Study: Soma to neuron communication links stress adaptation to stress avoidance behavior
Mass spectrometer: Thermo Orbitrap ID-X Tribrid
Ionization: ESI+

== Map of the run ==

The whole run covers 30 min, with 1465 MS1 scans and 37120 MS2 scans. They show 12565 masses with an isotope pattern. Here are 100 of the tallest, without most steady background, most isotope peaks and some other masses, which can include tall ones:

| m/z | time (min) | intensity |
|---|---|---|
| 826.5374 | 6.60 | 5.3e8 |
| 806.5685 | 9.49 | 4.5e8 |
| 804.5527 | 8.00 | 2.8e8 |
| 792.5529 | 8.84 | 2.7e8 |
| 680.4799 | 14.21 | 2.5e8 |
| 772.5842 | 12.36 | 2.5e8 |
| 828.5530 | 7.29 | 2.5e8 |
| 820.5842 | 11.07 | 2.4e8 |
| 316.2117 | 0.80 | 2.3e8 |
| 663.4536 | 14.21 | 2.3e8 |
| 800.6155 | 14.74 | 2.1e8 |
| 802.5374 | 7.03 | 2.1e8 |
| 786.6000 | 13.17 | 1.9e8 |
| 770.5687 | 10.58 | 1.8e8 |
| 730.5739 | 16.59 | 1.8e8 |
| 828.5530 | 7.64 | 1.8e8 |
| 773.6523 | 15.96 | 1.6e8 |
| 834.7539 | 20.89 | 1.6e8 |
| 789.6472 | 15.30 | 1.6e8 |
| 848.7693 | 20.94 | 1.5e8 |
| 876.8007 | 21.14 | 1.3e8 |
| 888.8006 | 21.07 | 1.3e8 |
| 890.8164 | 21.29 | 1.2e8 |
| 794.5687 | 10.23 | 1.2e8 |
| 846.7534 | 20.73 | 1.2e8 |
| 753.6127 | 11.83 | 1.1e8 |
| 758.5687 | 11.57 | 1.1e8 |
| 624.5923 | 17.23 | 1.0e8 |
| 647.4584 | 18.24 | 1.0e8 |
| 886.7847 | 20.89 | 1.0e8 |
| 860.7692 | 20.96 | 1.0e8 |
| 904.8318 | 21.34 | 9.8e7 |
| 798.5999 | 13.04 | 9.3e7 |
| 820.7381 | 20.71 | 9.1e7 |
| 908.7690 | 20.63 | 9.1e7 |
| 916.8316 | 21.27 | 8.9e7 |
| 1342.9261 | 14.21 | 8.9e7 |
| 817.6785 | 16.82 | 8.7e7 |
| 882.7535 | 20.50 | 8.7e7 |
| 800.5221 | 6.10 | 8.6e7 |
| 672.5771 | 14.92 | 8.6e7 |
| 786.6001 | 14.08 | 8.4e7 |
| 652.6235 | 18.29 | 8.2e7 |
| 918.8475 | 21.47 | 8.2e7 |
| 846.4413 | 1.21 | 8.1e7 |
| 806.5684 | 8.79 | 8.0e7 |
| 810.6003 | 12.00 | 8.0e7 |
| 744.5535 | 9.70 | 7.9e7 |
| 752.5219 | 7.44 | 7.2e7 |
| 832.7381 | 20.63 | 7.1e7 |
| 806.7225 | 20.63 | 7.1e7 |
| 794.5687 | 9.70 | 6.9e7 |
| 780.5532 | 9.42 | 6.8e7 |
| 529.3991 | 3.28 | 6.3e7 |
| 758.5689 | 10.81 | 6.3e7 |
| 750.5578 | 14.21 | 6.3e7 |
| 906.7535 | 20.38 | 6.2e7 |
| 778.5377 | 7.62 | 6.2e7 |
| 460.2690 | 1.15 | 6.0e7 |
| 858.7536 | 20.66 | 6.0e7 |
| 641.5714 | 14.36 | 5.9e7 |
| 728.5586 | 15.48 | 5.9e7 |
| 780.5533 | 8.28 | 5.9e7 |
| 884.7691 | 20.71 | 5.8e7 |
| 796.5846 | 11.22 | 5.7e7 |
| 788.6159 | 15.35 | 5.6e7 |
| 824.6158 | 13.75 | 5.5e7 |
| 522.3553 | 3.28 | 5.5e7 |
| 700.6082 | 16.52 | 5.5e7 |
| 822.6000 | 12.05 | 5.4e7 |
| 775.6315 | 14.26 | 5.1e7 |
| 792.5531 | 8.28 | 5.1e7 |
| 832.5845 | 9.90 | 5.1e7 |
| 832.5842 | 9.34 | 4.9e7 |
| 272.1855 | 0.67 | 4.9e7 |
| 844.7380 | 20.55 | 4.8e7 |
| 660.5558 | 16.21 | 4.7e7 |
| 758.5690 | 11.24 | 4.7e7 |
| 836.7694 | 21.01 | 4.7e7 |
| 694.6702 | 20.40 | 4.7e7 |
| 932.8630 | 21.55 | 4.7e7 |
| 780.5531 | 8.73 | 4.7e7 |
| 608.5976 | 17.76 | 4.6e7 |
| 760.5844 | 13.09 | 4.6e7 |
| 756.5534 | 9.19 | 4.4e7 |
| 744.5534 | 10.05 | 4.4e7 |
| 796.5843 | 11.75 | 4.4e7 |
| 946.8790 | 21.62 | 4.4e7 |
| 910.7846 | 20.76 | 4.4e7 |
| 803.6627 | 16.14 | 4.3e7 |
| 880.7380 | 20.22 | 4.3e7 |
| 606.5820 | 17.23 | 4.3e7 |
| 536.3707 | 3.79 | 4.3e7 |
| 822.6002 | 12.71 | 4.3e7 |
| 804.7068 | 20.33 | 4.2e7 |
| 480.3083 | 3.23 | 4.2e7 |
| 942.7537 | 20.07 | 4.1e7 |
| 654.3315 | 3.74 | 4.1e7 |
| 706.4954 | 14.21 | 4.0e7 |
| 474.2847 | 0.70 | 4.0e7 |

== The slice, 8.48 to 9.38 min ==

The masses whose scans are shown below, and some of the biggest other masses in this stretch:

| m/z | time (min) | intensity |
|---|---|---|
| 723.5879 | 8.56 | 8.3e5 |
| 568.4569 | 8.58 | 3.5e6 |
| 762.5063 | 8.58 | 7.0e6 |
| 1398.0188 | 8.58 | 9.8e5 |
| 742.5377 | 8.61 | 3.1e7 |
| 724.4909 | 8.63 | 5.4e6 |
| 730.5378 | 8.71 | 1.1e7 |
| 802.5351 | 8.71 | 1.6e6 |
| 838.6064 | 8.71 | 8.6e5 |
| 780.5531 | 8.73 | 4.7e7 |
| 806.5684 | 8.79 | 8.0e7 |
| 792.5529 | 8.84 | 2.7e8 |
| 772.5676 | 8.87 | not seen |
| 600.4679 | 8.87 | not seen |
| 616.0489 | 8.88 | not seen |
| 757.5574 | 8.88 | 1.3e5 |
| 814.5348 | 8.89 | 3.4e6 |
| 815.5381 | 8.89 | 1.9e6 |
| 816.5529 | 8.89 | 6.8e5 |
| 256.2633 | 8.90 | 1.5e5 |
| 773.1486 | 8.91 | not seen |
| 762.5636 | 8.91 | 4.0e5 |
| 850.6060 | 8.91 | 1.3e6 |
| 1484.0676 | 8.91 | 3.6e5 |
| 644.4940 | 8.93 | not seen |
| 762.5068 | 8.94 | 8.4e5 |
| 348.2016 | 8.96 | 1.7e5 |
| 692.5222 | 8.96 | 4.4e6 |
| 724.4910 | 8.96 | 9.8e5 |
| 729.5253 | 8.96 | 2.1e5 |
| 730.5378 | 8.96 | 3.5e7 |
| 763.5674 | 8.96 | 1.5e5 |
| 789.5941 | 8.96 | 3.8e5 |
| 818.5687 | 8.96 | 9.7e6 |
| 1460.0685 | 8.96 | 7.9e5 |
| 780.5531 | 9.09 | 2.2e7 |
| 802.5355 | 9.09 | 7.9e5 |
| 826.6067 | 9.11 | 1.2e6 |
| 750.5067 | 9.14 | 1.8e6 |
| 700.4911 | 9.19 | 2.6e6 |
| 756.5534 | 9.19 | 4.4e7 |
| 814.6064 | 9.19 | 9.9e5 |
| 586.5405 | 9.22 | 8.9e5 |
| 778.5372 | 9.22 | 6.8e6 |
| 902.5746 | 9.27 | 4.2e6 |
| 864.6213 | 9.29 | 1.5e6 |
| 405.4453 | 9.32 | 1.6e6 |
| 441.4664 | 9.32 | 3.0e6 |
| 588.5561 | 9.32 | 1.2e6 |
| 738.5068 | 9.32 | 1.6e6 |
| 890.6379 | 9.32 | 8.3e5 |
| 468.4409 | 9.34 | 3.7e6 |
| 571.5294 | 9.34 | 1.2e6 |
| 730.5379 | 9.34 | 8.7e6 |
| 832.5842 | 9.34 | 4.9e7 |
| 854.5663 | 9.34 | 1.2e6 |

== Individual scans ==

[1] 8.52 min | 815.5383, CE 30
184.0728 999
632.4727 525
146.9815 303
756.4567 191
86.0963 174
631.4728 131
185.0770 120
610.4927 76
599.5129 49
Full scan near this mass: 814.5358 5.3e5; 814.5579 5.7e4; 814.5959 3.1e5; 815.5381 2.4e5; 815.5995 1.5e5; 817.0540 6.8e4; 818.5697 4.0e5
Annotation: The ion is C45H78NNaO8P+. What was isolated is the M+1 isotope of that ion.

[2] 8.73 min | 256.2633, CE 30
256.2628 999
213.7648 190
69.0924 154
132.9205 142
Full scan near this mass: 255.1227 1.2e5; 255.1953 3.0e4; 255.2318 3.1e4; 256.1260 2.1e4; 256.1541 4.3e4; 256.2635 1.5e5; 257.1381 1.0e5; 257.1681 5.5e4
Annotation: Best ion formula, uncertain: C16H34NO+.

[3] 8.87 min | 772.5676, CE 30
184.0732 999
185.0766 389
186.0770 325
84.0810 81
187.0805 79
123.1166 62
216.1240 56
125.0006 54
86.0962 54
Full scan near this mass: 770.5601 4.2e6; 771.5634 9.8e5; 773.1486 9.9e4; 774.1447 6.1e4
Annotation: Likely the lipid PC 34:4 (C42H76NO8P, [M+NH4]+). What was isolated is the M+1 isotope of that ion.

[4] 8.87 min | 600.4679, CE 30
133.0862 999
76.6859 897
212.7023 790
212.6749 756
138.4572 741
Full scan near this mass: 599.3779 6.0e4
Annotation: The ion is C30H66NO10+. A better scan would help confirm this. Some main peaks are unassigned, so the spectrum may be mixed.

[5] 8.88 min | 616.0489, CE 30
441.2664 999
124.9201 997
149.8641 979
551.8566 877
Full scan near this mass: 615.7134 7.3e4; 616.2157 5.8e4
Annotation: Reads as inorganic or metal-containing ion.

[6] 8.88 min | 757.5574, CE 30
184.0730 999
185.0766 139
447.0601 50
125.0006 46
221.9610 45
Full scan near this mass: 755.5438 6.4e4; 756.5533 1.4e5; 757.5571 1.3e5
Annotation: Likely the lipid PC 34:3 (C42H78NO8P, [M+H]+). What was isolated is the M+1 isotope of that ion.

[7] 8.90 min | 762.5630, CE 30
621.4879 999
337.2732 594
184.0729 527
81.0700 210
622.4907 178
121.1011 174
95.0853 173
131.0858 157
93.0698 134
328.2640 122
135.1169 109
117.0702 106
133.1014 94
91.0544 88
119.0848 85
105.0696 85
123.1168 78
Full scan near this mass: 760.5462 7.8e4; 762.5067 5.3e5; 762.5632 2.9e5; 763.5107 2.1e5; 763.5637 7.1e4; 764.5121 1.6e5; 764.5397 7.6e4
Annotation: By mass alone: 135.1169 C10H15+, 123.1168 C9H15+, 121.1011 C9H13+, 119.0848 C9H11+, 105.0696 C8H9+, 95.0853 C7H11+, 93.0698 C7H9+, 91.0544 C7H7+, 81.0700 C6H9+. The spectrum may be mixed.

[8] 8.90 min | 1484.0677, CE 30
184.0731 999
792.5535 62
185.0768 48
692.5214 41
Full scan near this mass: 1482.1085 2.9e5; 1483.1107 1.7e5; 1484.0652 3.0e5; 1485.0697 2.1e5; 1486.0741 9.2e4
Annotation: Best ion formula, uncertain: C82H153N2O16P2+.
Assigned peaks:
- 184.0731 C5H15NO4P+

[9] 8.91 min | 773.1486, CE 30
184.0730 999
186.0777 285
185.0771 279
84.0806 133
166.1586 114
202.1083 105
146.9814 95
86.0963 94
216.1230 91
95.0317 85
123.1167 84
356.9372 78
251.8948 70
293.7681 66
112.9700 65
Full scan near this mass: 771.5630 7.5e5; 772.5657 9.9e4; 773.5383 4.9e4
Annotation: By mass alone: 166.1586 C11H20N+, 123.1167 C9H15+, 86.0963 C5H12N+, 84.0806 C5H10N+.

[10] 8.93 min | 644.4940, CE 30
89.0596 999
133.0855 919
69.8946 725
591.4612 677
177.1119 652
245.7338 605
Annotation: [M+NH4]+ of C32H66O11; probably CCCCCCCCCCCCOCCOCCOCCOCCOCCOCCOCCOCCOCCOCCO or a near isomer. Likely class: Organooxygen compounds.
Assigned peaks:
- 177.1119 C8H17O4+
- 133.0855 C6H13O3+
- 89.0596 C4H9O2+

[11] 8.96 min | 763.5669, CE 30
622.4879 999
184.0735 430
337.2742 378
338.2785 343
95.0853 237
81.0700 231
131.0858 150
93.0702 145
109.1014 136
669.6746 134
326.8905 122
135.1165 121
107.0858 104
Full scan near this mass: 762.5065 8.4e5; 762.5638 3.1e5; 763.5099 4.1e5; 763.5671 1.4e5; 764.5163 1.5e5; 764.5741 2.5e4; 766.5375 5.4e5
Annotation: By mass alone: 135.1165 C10H15+, 109.1014 C8H13+, 95.0853 C7H11+, 81.0700 C6H9+. The spectrum may be mixed.

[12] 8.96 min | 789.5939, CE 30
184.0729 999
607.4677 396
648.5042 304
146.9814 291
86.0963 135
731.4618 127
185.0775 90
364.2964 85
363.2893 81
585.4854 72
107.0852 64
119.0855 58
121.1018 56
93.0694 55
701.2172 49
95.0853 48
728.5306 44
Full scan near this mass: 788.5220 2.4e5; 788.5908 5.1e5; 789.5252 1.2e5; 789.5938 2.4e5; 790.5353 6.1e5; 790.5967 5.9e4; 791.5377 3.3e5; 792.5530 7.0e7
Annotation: By mass alone: 119.0855 C9H11+, 107.0852 C8H11+, 93.0694 C7H9+, 86.0963 C5H12N+.

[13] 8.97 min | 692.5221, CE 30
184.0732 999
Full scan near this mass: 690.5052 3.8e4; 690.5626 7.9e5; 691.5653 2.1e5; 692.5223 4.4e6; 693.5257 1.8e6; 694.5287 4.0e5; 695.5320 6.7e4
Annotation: C37H75NO8P+; most likely C37H74NO8P as [M+H]+. No structure assigned. Likely class: Glycerophospholipids.
Assigned peaks:
- 184.0732 C5H15NO4P+

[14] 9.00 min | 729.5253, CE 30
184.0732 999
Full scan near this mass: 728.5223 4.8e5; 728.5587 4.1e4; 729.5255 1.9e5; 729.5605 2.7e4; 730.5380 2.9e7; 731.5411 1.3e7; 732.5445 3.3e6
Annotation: [M+H]+ of C40H74NO8P; a weak lead is PE-NMe2(18:3(6Z,9Z,12Z)/15:0), CCCCCC=CCC=CCC=CCCCCC(=O)OCC(COP(=O)(O)OCCN(C)C)OC(=O)CCCCCCCCCCCCCC or something close to it. Likely class: Glycerophospholipids. What was isolated is the M+1 isotope of that ion.

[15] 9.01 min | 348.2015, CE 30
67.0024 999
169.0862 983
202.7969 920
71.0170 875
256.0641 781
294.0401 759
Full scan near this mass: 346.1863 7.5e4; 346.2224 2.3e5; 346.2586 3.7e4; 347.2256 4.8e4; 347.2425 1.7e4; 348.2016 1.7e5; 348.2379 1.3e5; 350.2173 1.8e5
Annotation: Best ion formula, uncertain: C16H30NO7+. Some main peaks are unassigned, so the spectrum may be mixed.

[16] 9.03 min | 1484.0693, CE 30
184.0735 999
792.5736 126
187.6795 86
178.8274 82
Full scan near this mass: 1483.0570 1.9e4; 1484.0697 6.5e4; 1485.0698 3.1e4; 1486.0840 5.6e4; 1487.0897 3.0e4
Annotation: Best ion formula, uncertain: C82H153N2O16P2+.
Assigned peaks:
- 184.0735 C5H15NO4P+

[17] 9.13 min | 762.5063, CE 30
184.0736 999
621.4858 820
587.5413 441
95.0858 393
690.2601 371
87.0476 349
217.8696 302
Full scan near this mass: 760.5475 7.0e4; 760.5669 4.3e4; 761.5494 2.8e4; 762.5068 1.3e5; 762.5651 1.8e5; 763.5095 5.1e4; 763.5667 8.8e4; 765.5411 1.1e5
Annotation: Best ion formula, uncertain: C43H73NO8P+. The spectrum may be mixed.
Assigned peaks:
- 621.4858 C41H65O4+
- 587.5413 C42H69N+•
- 184.0736 C5H15NO4P+
- 95.0858 C7H11+

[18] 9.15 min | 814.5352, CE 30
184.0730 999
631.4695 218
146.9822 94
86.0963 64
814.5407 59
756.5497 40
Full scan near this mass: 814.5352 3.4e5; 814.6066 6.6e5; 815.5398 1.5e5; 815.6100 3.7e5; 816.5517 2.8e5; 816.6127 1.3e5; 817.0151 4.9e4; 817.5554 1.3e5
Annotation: Best ion formula, uncertain: C45H78NNaO8P+. Likely class: Glycerophospholipids. The spectrum may be mixed.
Assigned peaks:
- 814.5407 C45H78NNaO8P+ precursor
- 146.9822 C2H5NaO4P+
- 86.0963 C5H12N+

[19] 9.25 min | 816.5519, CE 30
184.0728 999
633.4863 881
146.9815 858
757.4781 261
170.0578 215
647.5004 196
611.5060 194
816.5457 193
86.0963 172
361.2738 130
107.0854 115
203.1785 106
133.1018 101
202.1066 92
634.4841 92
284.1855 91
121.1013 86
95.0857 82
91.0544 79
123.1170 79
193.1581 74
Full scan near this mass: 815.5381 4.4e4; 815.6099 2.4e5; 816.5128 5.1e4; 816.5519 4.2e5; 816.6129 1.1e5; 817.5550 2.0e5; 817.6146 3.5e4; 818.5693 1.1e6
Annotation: Best ion formula, uncertain: C45H80NNaO8P+.
Assigned peaks:
- 816.5457 C45H80NNaO8P+ precursor
- 757.4781 C42H71NaO8P+ (C3H9N lost)
- 633.4863 C42H65O4+
- 611.5060 C43H65NO+•
- 361.2738 C23H37O3+
- 284.1855 C15H26NO4+
- 203.1785 C15H23+
- 202.1066 C9H16NO4+
- 193.1581 C13H21O+
- 146.9815 C2H5NaO4P+
- 133.1018 C10H13+
- 123.1170 C9H15+
- 121.1013 C9H13+
- 107.0854 C8H11+
- 95.0857 C7H11+
- 91.0544 C7H7+
- 86.0963 C5H12N+

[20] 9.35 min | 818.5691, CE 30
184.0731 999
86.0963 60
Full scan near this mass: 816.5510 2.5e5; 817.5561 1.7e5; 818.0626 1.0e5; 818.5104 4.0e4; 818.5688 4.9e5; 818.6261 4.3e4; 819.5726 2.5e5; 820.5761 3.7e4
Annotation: C47H81NO8P+; most likely C47H80NO8P as [M+H]+. No structure assigned. Likely class: Glycerophospholipids.
Assigned peaks:
- 184.0731 C5H15NO4P+
- 86.0963 C5H12N+

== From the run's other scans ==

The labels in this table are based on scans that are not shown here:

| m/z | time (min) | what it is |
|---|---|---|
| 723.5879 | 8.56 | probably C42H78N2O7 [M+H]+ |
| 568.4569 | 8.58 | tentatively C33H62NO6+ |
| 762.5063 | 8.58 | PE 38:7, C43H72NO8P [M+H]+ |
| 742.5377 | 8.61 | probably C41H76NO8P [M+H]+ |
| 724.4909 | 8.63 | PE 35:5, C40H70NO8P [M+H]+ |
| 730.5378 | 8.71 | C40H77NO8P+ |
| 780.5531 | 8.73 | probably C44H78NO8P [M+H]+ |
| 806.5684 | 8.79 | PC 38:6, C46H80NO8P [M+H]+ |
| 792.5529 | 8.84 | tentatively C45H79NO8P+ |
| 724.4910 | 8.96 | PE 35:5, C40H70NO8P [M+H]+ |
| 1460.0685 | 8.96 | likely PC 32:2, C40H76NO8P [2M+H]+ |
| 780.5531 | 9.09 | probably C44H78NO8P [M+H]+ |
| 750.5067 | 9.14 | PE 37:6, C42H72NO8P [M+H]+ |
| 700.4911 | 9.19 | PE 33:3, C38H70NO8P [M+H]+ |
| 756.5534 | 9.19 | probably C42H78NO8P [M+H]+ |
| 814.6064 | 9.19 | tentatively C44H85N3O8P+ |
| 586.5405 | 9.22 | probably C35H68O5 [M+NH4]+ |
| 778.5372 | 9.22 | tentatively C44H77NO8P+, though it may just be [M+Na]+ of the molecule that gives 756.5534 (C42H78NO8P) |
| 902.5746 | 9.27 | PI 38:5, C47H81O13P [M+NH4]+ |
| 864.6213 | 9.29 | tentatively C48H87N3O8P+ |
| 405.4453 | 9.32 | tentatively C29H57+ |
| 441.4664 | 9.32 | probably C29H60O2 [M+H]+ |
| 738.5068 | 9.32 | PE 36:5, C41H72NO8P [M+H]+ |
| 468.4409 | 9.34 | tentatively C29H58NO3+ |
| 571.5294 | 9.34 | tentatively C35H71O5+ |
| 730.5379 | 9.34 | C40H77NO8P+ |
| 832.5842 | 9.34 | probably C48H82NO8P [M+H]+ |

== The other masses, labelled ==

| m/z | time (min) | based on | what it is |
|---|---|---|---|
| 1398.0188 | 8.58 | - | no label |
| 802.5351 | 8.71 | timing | probably [M+Na]+ of the molecule that gives 780.5531 (C44H78NO8P) |
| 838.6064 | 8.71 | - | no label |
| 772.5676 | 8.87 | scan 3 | perhaps an isotope peak of C42H80N2O8P+ (not in the survey scan, so doubtful) |
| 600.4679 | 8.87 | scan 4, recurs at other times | probably C30H66NO10+ (the spectrum may be mixed) (not in the survey scan, so doubtful) (perhaps background, or a peak's tail) |
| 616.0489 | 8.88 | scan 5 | probably an inorganic or metal-containing ion (not in the survey scan, so doubtful) |
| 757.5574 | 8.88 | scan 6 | perhaps an isotope peak of C42H79NO8P+ |
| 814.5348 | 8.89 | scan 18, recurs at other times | tentatively C45H78NNaO8P+ (the spectrum may be mixed) (perhaps background, or a peak's tail) |
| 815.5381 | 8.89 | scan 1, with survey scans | probably an isotope peak of 814.5348 |
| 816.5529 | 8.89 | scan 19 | tentatively C45H80NNaO8P+ |
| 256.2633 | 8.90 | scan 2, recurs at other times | tentatively C16H34NO+ (perhaps background, or a peak's tail) |
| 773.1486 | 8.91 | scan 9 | no label |
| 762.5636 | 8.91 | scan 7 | no label |
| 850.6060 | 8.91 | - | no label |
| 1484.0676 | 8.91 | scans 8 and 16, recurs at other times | tentatively C82H153N2O16P2+ (perhaps background, or a peak's tail) |
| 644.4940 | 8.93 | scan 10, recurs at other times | likely CCCCCCCCCCCCOCCOCCOCCOCCOCCOCCOCCOCCOCCOCCO or an isomer, C32H66O11 [M+NH4]+, usually a lab contaminant (not in the survey scan, so doubtful) (perhaps background, or a peak's tail) |
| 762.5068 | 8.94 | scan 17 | tentatively C43H73NO8P+ (the spectrum may be mixed) |
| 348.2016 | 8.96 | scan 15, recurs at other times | tentatively C16H30NO7+ (the spectrum may be mixed) (perhaps background, or a peak's tail) |
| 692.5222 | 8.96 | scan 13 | probably C37H74NO8P [M+H]+ |
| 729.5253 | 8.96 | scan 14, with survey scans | probably an isotope peak of 728.5222 |
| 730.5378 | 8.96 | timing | probably [M+H]+ of the molecule that gives 1460.0685 (likely PC 32:2) |
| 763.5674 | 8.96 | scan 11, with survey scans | probably an isotope peak of 762.5636 |
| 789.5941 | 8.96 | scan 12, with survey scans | probably an isotope peak of 788.5908 |
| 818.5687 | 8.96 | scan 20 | probably C47H80NO8P [M+H]+ |
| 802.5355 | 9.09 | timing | probably [M+Na]+ of the molecule that gives 780.5531 (C44H78NO8P) |
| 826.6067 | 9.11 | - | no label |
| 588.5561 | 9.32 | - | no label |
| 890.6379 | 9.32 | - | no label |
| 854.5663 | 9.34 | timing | probably [M+Na]+ of the molecule that gives 832.5842 (C48H82NO8P) |

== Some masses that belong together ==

- At 8.73 min, 2 masses probably come from one molecule, C44H78NO8P: 780.5531 [M+H]+ and 802.5351 [M+Na]+.
- At 8.96 min, 2 masses probably come from one molecule, likely PC 32:2 (C40H76NO8P): 1460.0685 [2M+H]+ and 730.5378 [M+H]+.
- At 9.09 min, 2 masses probably come from one molecule, C44H78NO8P: 780.5531 [M+H]+ and 802.5355 [M+Na]+.
- At 9.34 min, 2 masses probably come from one molecule, C48H82NO8P: 832.5842 [M+H]+ and 854.5663 [M+Na]+.